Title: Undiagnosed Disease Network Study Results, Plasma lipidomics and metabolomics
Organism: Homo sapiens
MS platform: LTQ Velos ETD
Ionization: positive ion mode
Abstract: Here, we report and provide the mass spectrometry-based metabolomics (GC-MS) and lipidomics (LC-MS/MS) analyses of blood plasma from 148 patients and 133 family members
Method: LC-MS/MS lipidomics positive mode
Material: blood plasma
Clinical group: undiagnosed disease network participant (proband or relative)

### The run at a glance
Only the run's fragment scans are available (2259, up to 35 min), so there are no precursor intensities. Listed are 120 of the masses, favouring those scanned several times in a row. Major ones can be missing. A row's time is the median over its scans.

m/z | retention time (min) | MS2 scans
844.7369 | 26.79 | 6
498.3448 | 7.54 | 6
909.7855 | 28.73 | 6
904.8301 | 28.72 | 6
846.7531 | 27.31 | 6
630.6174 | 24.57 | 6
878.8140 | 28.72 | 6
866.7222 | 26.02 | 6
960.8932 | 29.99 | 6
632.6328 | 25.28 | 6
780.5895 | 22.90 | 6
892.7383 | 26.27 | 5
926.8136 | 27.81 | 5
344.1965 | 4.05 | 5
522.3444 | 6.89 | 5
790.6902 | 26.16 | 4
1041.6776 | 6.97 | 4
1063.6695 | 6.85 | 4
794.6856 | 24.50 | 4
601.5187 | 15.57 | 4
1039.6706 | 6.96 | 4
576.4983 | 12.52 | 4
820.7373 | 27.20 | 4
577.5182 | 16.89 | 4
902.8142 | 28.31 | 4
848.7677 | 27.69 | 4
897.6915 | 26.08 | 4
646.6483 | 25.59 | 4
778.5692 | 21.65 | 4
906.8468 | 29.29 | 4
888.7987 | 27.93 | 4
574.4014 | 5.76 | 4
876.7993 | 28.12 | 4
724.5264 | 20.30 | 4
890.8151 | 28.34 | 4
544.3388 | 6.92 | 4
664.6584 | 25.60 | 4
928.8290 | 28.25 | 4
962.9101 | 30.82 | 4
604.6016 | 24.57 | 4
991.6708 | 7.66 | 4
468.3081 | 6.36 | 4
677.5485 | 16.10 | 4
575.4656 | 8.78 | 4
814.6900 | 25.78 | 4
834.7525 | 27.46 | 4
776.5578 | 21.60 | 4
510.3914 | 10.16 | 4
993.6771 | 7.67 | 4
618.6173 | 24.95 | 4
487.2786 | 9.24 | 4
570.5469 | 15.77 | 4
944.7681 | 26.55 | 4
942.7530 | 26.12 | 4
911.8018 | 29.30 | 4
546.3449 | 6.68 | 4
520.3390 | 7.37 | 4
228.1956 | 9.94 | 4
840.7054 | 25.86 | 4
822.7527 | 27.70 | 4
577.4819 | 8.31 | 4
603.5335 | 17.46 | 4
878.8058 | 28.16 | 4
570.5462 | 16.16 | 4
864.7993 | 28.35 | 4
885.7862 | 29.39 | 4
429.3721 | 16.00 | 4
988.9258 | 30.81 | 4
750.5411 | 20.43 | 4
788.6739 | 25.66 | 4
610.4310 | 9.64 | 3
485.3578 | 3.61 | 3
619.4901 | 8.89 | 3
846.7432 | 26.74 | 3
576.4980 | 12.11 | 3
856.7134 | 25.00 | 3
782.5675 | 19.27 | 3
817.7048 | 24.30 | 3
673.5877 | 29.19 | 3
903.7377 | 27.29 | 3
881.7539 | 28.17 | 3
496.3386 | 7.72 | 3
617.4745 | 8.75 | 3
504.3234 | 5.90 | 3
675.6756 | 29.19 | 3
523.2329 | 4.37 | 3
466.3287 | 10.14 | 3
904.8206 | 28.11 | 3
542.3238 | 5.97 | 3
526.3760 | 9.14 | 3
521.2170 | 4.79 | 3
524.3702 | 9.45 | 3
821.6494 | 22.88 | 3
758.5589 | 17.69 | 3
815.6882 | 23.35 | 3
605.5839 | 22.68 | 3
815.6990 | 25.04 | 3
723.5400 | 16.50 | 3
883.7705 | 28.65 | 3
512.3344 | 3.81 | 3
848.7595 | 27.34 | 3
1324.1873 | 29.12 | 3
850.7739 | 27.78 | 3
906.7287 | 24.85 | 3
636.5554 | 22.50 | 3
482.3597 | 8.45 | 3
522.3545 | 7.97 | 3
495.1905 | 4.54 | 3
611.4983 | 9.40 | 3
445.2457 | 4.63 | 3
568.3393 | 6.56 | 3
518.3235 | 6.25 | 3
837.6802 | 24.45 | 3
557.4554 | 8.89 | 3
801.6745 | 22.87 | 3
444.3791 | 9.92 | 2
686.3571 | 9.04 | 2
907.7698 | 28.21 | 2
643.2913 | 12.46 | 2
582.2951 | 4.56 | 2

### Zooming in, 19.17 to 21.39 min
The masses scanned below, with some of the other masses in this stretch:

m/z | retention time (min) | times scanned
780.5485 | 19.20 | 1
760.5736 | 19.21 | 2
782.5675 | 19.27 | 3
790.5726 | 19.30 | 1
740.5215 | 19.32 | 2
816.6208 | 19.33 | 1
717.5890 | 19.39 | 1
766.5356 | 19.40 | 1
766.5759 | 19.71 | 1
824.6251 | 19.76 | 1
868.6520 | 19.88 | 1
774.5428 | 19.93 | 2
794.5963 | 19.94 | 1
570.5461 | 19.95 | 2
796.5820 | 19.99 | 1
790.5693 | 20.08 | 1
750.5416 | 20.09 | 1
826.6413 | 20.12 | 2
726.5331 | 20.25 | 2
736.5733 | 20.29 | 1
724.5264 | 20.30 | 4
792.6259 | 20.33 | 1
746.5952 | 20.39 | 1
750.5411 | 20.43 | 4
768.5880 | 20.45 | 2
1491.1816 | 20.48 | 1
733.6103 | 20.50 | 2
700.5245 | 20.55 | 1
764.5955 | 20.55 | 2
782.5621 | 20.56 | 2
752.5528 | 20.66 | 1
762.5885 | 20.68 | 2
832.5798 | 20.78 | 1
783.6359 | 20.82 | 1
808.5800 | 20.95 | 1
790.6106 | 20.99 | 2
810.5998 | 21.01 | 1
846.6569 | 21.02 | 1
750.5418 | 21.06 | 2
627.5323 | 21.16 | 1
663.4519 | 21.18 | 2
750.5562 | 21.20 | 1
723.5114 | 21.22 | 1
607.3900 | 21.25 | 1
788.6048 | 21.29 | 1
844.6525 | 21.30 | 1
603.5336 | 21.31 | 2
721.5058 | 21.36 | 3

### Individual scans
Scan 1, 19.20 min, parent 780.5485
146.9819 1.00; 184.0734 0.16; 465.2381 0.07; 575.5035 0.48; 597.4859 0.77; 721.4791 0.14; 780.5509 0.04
Ion C42H80NNaO8P+, likely [M+Na]+ of C42H80NO8P; structure open. (p = 0.83).
Assigned peaks: 146.9819 C2H5NaO4P+; 465.2381 C23H39NaO6P+; 575.5035 C37H67O4+; 721.4791 C39H71NaO8P+ (C3H9N lost); 780.5509 precursor

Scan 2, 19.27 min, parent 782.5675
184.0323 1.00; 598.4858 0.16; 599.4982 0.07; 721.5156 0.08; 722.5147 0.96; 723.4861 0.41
The ion is C44H81NO8P+. This scan alone may not settle the call.

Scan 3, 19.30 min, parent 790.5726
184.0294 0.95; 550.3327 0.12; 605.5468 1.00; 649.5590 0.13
Best ion formula, uncertain: C46H81NO7P+. This scan alone may not settle the call.

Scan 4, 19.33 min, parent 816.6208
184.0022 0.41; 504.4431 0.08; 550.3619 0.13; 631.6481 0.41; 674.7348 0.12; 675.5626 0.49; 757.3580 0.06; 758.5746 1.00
Best ion formula, uncertain: C44H87N3O8P+. This ion alone may not settle the call.

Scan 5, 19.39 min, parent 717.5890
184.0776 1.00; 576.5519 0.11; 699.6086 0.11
Best ion formula, uncertain: C40H82N2O6P+. This scan alone may not settle the call.

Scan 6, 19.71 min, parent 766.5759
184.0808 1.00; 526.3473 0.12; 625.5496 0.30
Best ion formula, uncertain: C44H81NO7P+. This scan alone may not settle the call.

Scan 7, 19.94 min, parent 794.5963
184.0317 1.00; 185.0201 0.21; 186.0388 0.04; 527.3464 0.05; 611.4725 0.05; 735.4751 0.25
Best ion formula, uncertain: C46H83NO7P+. The selected precursor is its M+2 isotope peak. (p = 0.52)

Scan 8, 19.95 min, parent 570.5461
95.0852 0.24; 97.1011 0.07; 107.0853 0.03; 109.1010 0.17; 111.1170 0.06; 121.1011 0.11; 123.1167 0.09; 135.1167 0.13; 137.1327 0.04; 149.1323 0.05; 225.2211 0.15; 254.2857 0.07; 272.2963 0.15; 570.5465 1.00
Low-mass fragments fit 149.1323 C11H17+, 137.1327 C10H17+, 135.1167 C10H15+, 123.1167 C9H15+, 121.1011 C9H13+, 111.1170 C8H15+, 109.1010 C8H13+, 107.0853 C8H11+, 97.1011 C7H13+, 95.0852 C7H11+.

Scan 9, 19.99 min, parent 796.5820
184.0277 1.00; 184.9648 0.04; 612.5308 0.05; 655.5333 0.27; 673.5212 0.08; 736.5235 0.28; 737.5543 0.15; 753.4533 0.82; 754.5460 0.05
Best ion formula, uncertain: C45H83NO8P+. This scan alone may not settle the call.

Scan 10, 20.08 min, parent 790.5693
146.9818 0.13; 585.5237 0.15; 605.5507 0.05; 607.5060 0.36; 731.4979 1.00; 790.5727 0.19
Ion C44H82NNaO7P+, likely [M+Na]+ of C44H82NO7P; structure open. (p = 0.77).
Assigned peaks: 146.9818 C2H5NaO4P+; 605.5507 C39H73O4+ (C5H9NNaO3P lost); 731.4979 C41H73NaO7P+ (C3H9N lost); 790.5727 precursor

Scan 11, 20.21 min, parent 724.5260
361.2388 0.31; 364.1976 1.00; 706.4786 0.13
Best ion formula, uncertain: C41H75NO7P+. This scan alone may not settle the call.

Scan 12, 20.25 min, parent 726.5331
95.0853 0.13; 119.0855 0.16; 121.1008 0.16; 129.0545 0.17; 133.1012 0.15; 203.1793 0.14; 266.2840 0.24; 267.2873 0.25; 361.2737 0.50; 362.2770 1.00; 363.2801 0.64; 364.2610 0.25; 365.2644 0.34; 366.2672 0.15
Best ion formula, uncertain: C41H75NO7P+. The selected precursor is its M+2 isotope peak. (p = 0.56)

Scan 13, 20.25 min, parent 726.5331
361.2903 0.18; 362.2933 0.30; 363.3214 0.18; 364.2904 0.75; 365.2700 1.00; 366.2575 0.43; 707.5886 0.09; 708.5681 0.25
Best ion formula, uncertain: C41H75NO7P+. The selected precursor is its M+2 isotope peak.

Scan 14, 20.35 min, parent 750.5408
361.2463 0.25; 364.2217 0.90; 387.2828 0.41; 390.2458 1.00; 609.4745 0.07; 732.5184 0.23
Best ion formula, uncertain: C43H77NO7P+. This scan alone may not settle the call.

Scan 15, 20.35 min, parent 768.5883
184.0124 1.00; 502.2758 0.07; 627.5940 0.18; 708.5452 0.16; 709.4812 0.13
Likely the lipid PC O-36:4 (C44H82NO7P, [M+H]+). (p = 0.72).
Assigned peaks: 708.5452 C42H77O6P+•

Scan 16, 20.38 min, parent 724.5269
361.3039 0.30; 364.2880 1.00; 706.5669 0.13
The ion is C41H75NO7P+. This scan alone may not settle the call. (p = 0.98)

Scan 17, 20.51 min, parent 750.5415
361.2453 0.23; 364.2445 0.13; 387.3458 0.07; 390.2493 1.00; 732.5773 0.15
Best ion formula, uncertain: C43H77NO7P+. This scan alone may not settle the call.

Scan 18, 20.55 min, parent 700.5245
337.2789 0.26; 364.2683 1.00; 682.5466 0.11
The ion is C39H75NO7P+. This scan alone may not settle the call.

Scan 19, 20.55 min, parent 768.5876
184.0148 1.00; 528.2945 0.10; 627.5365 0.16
Likely the lipid PC O-36:4 (C44H82NO7P, [M+H]+). (p = 0.78).
Assigned peaks: 184.0148 C7H7NO3P+; 627.5365 C41H71O4+

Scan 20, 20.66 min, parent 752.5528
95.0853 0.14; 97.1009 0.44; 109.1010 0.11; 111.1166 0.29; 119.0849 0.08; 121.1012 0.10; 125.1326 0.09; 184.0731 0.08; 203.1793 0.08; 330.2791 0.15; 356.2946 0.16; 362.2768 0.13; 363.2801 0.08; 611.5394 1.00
Low-mass fragments fit 125.1326 C9H17+, 121.1012 C9H13+, 119.0849 C9H11+, 111.1166 C8H15+, 109.1010 C8H13+, 97.1009 C7H13+, 95.0853 C7H11+.

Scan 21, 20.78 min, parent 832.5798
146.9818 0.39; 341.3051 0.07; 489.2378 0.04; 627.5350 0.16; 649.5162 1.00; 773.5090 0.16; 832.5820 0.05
A weak lead: PC 38:4, C46H84NO8P, [M+Na]+. (p = 0.50).
Assigned peaks: 146.9818 C2H5NaO4P+; 341.3051 C21H41O3+; 489.2378 C25H39NaO6P+; 627.5350 C41H71O4+; 773.5090 C43H75NaO8P+ (C3H9N lost); 832.5820 precursor

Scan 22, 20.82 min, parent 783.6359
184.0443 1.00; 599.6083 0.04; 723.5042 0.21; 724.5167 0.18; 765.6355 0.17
Likely the lipid SM 40:3;O2 (C45H87N2O6P, [M+H]+). This scan alone may not settle the call. (p = 0.80).
Assigned peaks: 599.6083 C37H79N2O3+ (C8H9O3P lost)

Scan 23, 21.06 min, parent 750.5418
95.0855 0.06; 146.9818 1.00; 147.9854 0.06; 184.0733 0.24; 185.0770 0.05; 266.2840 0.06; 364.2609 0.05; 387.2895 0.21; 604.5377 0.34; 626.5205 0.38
The ion is C43H77NO7P+.

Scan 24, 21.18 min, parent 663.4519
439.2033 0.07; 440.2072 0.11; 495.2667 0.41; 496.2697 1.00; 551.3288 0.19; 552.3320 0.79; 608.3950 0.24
[M+H]+ of C42H63O4P, probably Tris(2,4-di-tert-butylphenyl)phosphate, CC(C)(C)c1ccc(OP(=O)(Oc2ccc(C(C)(C)C)cc2C(C)(C)C)Oc2ccc(C(C)(C)C)cc2C(C)(C)C)c(C(C)(C)C)c1.

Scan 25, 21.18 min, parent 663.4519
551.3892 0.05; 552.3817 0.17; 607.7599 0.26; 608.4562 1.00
The ion is C42H64O4P+. This scan alone may not settle the call. Some main peaks are unassigned, so the spectrum may be mixed.

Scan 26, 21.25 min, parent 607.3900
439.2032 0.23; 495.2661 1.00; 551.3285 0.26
Ion C38H56O4P+, likely [M+H]+ of C38H55O4P; structure open. (p = 0.88).
Possible structures for C38H55O4P [M+H]+ (probability): CC(C)(C)c1ccc(OP(=O)(Oc2ccc(C(C)(C)C)cc2C(C)(C)C)Oc2ccc(C(C)(C)C)cc2C(C)(C)C)cc1 (in silico) 16%; (2-tert-butylphenyl) bis(2,4-ditert-butylphenyl) phosphate, CC(C)(C)c1ccc(OP(=O)(Oc2ccccc2C(C)(C)C)Oc2ccc(C(C)(C)C)cc2C(C)(C)C)c(C(C)(C)C)c1 4%; other 80%
Assigned peaks: 439.2032 C26H32O4P+ (C12H24 lost); 495.2661 C30H40O4P+ (C8H16 lost); 551.3285 C34H48O4P+ (C4H8 lost)

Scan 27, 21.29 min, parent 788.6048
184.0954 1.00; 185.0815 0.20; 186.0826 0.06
Best ion formula, uncertain: C44H85NO8P+. The selected precursor is its M+2 isotope peak.

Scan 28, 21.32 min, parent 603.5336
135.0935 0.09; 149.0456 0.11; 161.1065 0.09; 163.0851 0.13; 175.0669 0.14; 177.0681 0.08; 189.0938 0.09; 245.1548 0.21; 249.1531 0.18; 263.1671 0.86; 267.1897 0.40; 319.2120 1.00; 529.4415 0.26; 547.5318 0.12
Best ion formula, uncertain: C39H71O4+. Some main peaks are unassigned, so the spectrum may be mixed.

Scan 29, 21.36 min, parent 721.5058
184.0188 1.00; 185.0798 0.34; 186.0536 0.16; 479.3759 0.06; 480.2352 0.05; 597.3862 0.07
Best ion formula, uncertain: C38H73O12+. This scan alone may not settle the call. Some main peaks are unassigned, so the spectrum may be mixed.

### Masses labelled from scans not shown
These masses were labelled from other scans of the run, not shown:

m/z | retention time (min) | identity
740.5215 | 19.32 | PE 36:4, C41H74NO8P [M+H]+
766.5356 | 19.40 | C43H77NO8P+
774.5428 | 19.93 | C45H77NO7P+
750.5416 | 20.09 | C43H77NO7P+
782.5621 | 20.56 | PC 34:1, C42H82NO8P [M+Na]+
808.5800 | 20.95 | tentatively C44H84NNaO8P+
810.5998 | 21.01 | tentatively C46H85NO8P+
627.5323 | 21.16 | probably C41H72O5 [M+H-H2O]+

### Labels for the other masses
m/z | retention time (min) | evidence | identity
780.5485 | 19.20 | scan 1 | probably C42H80NO8P [M+Na]+
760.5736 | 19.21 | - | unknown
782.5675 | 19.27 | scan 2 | probably C44H81NO8P+
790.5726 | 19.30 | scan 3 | tentatively C46H81NO7P+
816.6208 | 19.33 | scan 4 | tentatively C44H87N3O8P+
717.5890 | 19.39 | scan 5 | tentatively C40H82N2O6P+
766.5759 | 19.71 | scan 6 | tentatively C44H81NO7P+
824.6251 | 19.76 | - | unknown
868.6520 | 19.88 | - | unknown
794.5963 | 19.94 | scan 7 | perhaps an isotope peak of C46H83NO7P+
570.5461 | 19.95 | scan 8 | unknown
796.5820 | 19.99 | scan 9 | tentatively C45H83NO8P+
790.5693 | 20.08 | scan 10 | probably C44H82NO7P [M+Na]+
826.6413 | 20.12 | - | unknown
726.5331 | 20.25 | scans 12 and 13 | perhaps an isotope peak of C41H75NO7P+
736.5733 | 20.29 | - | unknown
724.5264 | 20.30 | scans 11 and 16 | tentatively C41H75NO7P+
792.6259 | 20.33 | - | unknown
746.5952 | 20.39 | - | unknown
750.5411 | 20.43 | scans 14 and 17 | tentatively C43H77NO7P+
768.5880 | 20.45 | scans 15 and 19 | likely PC O-36:4, C44H82NO7P [M+H]+
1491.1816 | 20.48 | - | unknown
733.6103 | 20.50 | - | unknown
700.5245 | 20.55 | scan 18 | probably C39H75NO7P+
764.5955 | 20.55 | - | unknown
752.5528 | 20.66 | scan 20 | unknown
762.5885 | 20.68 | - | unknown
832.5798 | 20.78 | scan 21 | tentatively PC 38:4, C46H84NO8P [M+Na]+
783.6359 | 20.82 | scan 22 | likely SM 40:3;O2, C45H87N2O6P [M+H]+
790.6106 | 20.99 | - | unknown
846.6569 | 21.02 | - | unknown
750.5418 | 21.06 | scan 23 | probably C43H77NO7P+
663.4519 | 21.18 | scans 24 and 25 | likely Tris(2,4-di-tert-butylphenyl)phosphate, C42H63O4P [M+H]+, usually a lab contaminant
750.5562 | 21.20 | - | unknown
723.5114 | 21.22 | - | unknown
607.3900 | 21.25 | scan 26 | probably C38H55O4P [M+H]+
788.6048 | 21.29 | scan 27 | perhaps an isotope peak of C44H85NO8P+
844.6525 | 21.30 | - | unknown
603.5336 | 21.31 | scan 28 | tentatively C39H71O4+ (the spectrum may be mixed)
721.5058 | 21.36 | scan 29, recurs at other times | tentatively C38H73O12+ (the spectrum may be mixed) (perhaps background, or a peak's tail)